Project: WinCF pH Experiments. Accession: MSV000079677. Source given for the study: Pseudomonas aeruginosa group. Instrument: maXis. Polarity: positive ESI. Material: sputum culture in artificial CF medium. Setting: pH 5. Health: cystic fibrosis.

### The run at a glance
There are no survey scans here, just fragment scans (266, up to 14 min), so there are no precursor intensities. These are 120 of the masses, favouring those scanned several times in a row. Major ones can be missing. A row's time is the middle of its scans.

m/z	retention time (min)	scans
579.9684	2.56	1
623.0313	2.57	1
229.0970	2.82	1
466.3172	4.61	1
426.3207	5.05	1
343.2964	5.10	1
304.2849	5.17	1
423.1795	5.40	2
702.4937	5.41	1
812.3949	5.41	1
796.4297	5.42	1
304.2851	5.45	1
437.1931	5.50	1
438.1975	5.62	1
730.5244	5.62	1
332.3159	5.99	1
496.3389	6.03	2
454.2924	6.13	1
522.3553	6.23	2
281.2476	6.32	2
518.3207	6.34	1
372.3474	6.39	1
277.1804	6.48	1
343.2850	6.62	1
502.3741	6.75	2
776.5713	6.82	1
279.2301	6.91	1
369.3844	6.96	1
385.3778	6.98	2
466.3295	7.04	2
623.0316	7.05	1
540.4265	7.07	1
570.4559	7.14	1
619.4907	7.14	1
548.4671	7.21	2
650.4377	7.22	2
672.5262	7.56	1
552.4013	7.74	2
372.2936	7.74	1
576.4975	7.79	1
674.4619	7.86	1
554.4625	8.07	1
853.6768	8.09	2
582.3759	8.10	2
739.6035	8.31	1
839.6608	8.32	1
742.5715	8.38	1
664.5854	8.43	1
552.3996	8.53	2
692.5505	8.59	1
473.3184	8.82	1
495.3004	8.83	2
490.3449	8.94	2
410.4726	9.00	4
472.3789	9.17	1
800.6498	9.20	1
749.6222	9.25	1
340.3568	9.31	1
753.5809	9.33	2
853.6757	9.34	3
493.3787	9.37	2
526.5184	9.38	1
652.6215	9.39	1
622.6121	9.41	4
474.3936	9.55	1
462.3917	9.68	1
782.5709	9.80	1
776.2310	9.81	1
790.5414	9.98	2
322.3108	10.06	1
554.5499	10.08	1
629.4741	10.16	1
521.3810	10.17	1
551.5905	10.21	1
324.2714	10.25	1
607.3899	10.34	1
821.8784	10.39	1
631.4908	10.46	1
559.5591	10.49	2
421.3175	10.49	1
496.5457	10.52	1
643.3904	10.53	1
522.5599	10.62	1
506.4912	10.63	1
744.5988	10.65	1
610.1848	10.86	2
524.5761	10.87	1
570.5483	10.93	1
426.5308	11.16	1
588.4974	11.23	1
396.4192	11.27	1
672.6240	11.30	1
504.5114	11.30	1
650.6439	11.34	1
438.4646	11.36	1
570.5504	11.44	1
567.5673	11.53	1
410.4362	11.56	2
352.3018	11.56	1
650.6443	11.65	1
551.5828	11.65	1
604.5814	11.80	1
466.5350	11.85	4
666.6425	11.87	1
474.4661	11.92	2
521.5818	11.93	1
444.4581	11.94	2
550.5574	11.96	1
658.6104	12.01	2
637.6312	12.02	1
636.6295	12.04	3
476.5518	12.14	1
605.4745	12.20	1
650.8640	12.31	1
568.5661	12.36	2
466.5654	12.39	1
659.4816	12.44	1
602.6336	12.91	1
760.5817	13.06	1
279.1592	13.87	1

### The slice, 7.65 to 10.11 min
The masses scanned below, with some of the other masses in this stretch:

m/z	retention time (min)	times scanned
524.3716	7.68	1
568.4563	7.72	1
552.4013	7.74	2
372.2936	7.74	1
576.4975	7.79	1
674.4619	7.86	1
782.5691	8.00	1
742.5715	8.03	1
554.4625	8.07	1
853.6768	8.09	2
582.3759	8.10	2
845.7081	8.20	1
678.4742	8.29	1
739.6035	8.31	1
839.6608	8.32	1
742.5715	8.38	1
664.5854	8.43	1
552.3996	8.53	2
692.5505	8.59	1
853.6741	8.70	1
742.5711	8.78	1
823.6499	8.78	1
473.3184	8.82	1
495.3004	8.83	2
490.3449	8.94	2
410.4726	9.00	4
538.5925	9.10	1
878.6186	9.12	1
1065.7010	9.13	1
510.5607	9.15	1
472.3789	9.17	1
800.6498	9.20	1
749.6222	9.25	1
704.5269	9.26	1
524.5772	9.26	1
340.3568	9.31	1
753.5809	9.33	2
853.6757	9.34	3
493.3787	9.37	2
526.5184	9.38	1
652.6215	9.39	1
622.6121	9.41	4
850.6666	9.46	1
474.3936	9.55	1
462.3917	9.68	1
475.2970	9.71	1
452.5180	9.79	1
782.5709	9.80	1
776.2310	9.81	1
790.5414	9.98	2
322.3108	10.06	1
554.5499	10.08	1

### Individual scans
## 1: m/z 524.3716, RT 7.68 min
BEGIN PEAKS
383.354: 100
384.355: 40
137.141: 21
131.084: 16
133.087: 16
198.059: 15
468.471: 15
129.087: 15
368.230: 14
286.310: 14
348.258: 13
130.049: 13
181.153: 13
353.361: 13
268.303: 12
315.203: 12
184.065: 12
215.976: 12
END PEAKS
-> Lipid: LPE 21:0 (C26H54NO7P, [M+H]+).
Fragment ions: 130.049 C5H8NO3+; 131.084 C10H11+; 286.310 C18H40NO+; 383.354 C24H47O3+

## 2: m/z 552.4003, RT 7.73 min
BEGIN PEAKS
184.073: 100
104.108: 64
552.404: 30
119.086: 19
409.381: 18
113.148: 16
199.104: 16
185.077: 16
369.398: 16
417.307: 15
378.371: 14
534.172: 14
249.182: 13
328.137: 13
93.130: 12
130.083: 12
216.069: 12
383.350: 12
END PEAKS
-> Lipid: LPC 20:0 (C28H58NO7P, [M+H]+).
Fragment ions: 104.108 C5H14NO+; 119.086 C9H11+; 184.073 C5H15NO4P+; 378.371 C25H48NO+; 383.350 C24H47O3+; 552.404 C28H59NO7P+ (precursor)

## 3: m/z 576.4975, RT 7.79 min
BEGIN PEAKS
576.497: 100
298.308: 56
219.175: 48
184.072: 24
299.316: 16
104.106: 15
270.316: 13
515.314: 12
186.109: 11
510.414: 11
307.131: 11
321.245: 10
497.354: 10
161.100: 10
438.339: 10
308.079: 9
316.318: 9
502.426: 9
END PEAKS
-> By mass alone: 104.106 C5H14NO+. Possible markers: 104.106 (choline).

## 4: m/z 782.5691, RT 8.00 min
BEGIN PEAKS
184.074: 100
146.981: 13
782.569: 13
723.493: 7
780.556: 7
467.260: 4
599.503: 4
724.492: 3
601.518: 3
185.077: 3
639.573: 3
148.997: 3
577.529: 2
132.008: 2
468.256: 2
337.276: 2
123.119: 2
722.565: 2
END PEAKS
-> Probably PC 36:4, C44H80NO8P, as [M+H]+.
Fragment ions: 184.074 C5H15NO4P+; 599.503 C39H67O4+; 723.493 C41H72O8P+ loss of C3H9N; 782.569 C44H81NO8P+ (precursor)

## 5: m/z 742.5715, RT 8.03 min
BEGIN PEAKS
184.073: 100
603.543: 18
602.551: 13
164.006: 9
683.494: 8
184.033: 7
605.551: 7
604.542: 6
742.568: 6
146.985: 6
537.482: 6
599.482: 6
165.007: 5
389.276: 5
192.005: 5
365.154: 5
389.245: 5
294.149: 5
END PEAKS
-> A weak lead: PC O-34:3, C42H80NO7P, [M+H]+.
Fragment ions: 184.073 C5H15NO4P+; 192.005 C5H7NO5P+; 294.149 C19H20NO2+; 599.482 C35H68O5P+; 602.551 C39H72NO3+; 604.542 C35H75NO4P+; 605.551 C39H73O4+; 742.568 C42H81NO7P+ (precursor)

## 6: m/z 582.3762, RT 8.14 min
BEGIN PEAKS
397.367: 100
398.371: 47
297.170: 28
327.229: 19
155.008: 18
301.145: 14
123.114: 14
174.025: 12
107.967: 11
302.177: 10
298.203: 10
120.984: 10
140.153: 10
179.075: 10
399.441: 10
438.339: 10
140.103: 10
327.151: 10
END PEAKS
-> A weak lead: PS O-22:0, C28H56NO9P, [M+H]+.
Fragment ions: 297.170 C16H25O5+; 298.203 C16H28NO4+; 327.229 C15H36O5P+; 397.367 C25H49O3+

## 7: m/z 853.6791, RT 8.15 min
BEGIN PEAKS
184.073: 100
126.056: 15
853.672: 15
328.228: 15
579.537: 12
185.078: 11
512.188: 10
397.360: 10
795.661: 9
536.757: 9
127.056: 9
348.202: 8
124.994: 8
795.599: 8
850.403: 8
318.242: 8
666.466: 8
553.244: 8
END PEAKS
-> Best ion formula, uncertain: C49H94N2O7P+.
Fragment ions: 184.073 C5H15NO4P+; 318.242 C20H32NO2+; 328.228 C21H30NO2+; 795.599 C45H84N2O7P+ loss of C4H10; 795.661 C48H92O6P+ loss of CH2N2O; 853.672 C49H94N2O7P+ (precursor)

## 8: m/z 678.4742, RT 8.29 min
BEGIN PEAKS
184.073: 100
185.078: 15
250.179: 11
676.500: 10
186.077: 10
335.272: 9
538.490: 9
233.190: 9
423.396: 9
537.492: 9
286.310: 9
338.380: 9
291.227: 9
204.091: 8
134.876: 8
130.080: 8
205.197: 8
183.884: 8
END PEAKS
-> A weak lead: PC 27:1;O, C35H68NO9P, [M+H]+. A better scan would help confirm this.
Fragment ions: 184.073 C5H15NO4P+; 233.190 C16H25O+; 250.179 C15H24NO2+; 286.310 C18H40NO+

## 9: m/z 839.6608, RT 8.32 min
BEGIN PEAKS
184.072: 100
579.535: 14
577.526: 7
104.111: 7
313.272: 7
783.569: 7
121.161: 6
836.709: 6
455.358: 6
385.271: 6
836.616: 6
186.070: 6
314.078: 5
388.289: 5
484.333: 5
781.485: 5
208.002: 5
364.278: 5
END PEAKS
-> A weak lead: PC O-40:5, C48H88NO7P, [M+NH4]+.
Fragment ions: 184.072 C5H15NO4P+; 313.272 C19H37O3+; 314.078 C13H17NO6P+; 455.358 C22H52N2O5P+; 577.526 C36H69N2O3+

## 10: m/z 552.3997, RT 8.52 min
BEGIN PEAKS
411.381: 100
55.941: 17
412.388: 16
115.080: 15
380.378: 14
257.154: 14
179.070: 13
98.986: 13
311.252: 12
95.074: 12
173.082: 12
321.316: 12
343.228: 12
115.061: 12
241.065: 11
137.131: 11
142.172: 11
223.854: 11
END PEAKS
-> Best ion formula, uncertain: C28H59NO7P+. A better scan would help confirm this.
Fragment ions: 173.082 C11H11NO+•; 179.070 C10H11O3+; 257.154 C17H21O2+; 321.316 C22H41O+; 411.381 C26H51O3+

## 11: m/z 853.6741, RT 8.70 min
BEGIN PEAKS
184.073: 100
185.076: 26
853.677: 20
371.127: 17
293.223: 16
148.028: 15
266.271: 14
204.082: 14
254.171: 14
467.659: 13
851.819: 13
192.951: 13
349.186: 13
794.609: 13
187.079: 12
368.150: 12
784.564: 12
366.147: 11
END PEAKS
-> Best ion formula, uncertain: C49H94N2O7P+.
Fragment ions: 184.073 C5H15NO4P+; 349.186 C15H30N2O5P+; 794.609 C46H85NO7P+ loss of C3H9N; 853.677 C49H94N2O7P+ (precursor)

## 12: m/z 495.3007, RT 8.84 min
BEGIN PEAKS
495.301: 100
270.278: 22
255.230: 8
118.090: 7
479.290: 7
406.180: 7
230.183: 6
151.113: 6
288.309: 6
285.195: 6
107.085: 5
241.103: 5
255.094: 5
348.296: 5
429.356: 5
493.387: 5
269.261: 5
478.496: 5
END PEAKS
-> Ion formula C29H45NaO3P+; adduct and structure open. Another ion of the same compound would help confirm this.

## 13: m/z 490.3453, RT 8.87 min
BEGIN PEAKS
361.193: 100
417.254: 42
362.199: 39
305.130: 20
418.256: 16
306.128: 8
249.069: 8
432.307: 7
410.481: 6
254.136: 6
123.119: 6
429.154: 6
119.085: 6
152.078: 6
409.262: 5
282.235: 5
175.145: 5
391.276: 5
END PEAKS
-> Best ion formula, uncertain: C31H44N3O2+. A better scan would help confirm this.

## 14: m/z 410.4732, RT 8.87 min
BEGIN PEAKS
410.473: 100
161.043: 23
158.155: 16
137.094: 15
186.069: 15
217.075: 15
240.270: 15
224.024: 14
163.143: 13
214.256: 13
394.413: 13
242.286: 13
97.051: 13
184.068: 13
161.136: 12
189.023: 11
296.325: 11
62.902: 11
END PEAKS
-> Best ion formula, uncertain: C28H60N+. A better scan would help confirm this. Much of the strong signal is not assigned to this ion.

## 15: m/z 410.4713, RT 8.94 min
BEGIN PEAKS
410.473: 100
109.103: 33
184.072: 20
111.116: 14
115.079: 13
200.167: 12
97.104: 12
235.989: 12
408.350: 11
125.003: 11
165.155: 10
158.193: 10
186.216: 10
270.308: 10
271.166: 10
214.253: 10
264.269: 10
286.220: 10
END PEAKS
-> By mass alone: 111.116 C8H15+.

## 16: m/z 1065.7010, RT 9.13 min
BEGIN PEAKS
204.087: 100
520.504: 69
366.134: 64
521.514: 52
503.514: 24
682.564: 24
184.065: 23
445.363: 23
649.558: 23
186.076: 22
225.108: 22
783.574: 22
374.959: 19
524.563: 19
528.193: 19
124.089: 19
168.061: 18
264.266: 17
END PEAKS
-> Ion C54H101N2O18+, likely [M+H]+ of C54H100N2O18; structure open. Likely class: Sphingolipids.
Possible structures for C54H100N2O18 [M+H]+ (probability): GA2 d18:1/16:0, CCCCCCCCCCCCCC=CC(O)C(COC1OC(CO)C(OC2OC(CO)C(OC3OC(CO)C(O)C(O)C3NC(C)=O)C(O)C2O)C(O)C1O)NC(=O)CCCCCCCCCCCCCCC (0.15); CCCCCCCCCCCCCC=CC(O)C(COC1OC(CO)C(OC2OC(CO)C(O)C(OC3OC(CO)C(O)C(O)C3NC(C)=O)C2O)C(O)C1O)NC(=O)CCCCCCCCCCCCCCC (0.10); GA2 d20:1/14:0, CCCCCCCCCCCCCCCC=CC(O)C(COC1OC(CO)C(OC2OC(CO)C(OC3OC(CO)C(O)C(O)C3NC(C)=O)C(O)C2O)C(O)C1O)NC(=O)CCCCCCCCCCCCC (0.06); GA2 d18:0/16:1, CCCCCCC=CCCCCCCCC(=O)NC(COC1OC(CO)C(OC2OC(CO)C(OC3OC(CO)C(O)C(O)C3NC(C)=O)C(O)C2O)C(O)C1O)C(O)CCCCCCCCCCCCCCC (0.05); GA2 d20:0/14:1, CCCCC=CCCCCCCCC(=O)NC(COC1OC(CO)C(OC2OC(CO)C(OC3OC(CO)C(O)C(O)C3NC(C)=O)C(O)C2O)C(O)C1O)C(O)CCCCCCCCCCCCCCCCC (0.05); something else (0.59)
Fragment ions: 186.076 C8H12NO4+; 204.087 C8H14NO5+; 225.108 C7H17N2O6+; 366.134 C21H20NO5+; 445.363 C24H49N2O5+; 649.558 C37H77O8+; 682.564 C40H76NO7+; 783.574 C43H79N2O10+

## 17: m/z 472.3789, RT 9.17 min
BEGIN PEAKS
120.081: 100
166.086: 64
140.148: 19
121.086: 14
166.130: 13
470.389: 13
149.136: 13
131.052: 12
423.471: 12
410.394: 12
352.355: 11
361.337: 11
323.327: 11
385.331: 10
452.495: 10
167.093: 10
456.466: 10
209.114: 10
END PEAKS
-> Best ion formula, uncertain: C30H50NO3+. A better scan would help confirm this.

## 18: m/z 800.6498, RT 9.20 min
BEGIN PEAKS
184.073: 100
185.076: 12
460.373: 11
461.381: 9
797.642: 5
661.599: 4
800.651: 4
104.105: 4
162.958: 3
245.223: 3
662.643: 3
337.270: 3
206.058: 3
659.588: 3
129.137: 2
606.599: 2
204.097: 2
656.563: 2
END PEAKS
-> ether phosphatidylcholine; PC O-38:2; C46H90NO7P; [M+H]+.
Fragment ions: 184.073 C5H15NO4P+; 800.651 C46H91NO7P+ (precursor)

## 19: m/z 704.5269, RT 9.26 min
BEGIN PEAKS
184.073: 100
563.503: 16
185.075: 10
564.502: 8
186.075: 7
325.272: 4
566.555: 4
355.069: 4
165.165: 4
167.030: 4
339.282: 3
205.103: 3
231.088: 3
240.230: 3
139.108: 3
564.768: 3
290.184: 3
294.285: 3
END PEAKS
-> Best ion formula, uncertain: C38H75NO8P+. Likely class: Glycerophospholipids.
Fragment ions: 184.073 C5H15NO4P+; 325.272 C20H37O3+; 563.503 C36H67O4+

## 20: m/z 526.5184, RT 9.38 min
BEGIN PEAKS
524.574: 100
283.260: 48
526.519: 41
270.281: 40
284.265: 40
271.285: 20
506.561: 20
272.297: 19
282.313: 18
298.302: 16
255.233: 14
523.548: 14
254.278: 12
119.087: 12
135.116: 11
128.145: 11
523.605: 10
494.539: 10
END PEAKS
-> Unassigned.

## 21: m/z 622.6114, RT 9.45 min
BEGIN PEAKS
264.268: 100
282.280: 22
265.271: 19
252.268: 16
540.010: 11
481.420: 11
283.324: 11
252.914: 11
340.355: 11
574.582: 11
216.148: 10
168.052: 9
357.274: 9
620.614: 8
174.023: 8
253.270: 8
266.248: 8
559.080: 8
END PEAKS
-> Lipid: Cer 18:1;O2/22:0 (C40H79NO3, [M+H]+). Double-bond positions are not determined.
Fragment ions: 252.268 C17H34N+; 264.268 C18H34N+; 266.248 C17H32NO+; 282.280 C18H36NO+; 340.355 C22H46NO+

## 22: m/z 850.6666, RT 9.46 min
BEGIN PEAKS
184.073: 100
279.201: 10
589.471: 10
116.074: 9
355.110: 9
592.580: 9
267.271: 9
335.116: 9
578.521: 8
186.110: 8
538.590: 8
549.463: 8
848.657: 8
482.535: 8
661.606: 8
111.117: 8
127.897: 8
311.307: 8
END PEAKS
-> [M+H]+ of PC O-42:5, C50H92NO7P (rule-based lipid annotation).
Fragment ions: 111.117 C8H15+; 184.073 C5H15NO4P+; 538.590 C36H76NO+; 549.463 C31H66O5P+; 589.471 C37H66O3P+; 592.580 C42H74N+

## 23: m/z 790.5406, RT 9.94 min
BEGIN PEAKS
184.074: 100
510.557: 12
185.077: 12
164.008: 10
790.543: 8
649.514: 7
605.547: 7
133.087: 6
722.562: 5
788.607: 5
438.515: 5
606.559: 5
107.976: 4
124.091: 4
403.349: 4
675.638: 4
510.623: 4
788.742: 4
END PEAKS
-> Ion formula C45H77NO8P+; adduct and structure open. Likely class: Glycerophospholipids.
Fragment ions: 184.074 C5H15NO4P+; 605.547 C39H73O4+; 606.559 C42H72NO+; 790.543 C45H77NO8P+ (precursor)

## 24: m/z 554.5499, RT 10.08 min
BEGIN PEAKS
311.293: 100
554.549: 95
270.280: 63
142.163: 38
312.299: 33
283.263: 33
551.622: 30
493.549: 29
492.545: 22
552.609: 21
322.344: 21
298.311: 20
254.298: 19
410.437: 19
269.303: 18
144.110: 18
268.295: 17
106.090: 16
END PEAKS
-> Best ion formula, uncertain: C35H72NO3+. A better scan would help confirm this.

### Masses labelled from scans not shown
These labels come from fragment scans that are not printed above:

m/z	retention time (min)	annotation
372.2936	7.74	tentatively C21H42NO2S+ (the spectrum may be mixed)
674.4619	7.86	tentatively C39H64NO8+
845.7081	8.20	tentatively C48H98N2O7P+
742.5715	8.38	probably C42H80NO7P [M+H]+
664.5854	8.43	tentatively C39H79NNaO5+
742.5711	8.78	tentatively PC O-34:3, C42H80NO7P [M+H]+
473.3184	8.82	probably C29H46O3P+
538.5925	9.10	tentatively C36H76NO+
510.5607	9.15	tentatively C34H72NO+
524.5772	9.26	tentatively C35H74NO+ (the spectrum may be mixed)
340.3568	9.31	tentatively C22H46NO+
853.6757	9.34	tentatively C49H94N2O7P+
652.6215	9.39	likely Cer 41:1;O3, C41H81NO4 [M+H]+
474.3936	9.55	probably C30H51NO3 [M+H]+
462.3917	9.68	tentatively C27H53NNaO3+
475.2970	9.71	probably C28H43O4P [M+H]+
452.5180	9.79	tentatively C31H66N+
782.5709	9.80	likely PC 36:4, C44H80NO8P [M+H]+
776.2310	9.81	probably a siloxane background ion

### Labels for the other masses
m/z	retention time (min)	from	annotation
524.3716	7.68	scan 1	LPE 21:0, C26H54NO7P [M+H]+
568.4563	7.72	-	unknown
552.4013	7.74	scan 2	LPC 20:0, C28H58NO7P [M+H]+
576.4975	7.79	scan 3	unknown
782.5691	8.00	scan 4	likely PC 36:4, C44H80NO8P [M+H]+
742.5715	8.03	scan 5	tentatively PC O-34:3, C42H80NO7P [M+H]+
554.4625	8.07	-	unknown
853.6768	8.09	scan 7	tentatively C49H94N2O7P+
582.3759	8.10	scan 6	tentatively PS O-22:0, C28H56NO9P [M+H]+
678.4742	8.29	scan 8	tentatively PC 27:1;O, C35H68NO9P [M+H]+
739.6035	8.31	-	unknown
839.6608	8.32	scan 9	tentatively PC O-40:5, C48H88NO7P [M+NH4]+
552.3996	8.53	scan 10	tentatively C28H59NO7P+
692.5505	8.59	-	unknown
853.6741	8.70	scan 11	tentatively C49H94N2O7P+
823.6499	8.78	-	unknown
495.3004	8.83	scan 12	probably C29H45NaO3P+
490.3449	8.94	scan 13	tentatively C31H44N3O2+
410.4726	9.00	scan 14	tentatively C28H60N+ (the spectrum may be mixed)
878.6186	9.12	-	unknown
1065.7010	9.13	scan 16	probably C54H100N2O18 [M+H]+
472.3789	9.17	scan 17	tentatively C30H50NO3+
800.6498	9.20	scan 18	PC O-38:2, C46H90NO7P [M+H]+
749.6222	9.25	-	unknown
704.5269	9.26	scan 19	tentatively C38H75NO8P+
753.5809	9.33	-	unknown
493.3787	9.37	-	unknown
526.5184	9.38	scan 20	unknown
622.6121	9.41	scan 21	Cer 18:1;O2/22:0, C40H79NO3 [M+H]+
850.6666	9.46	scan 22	PC O-42:5, C50H92NO7P [M+H]+
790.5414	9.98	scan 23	C45H77NO8P+
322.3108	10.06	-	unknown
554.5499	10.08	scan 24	tentatively C35H72NO3+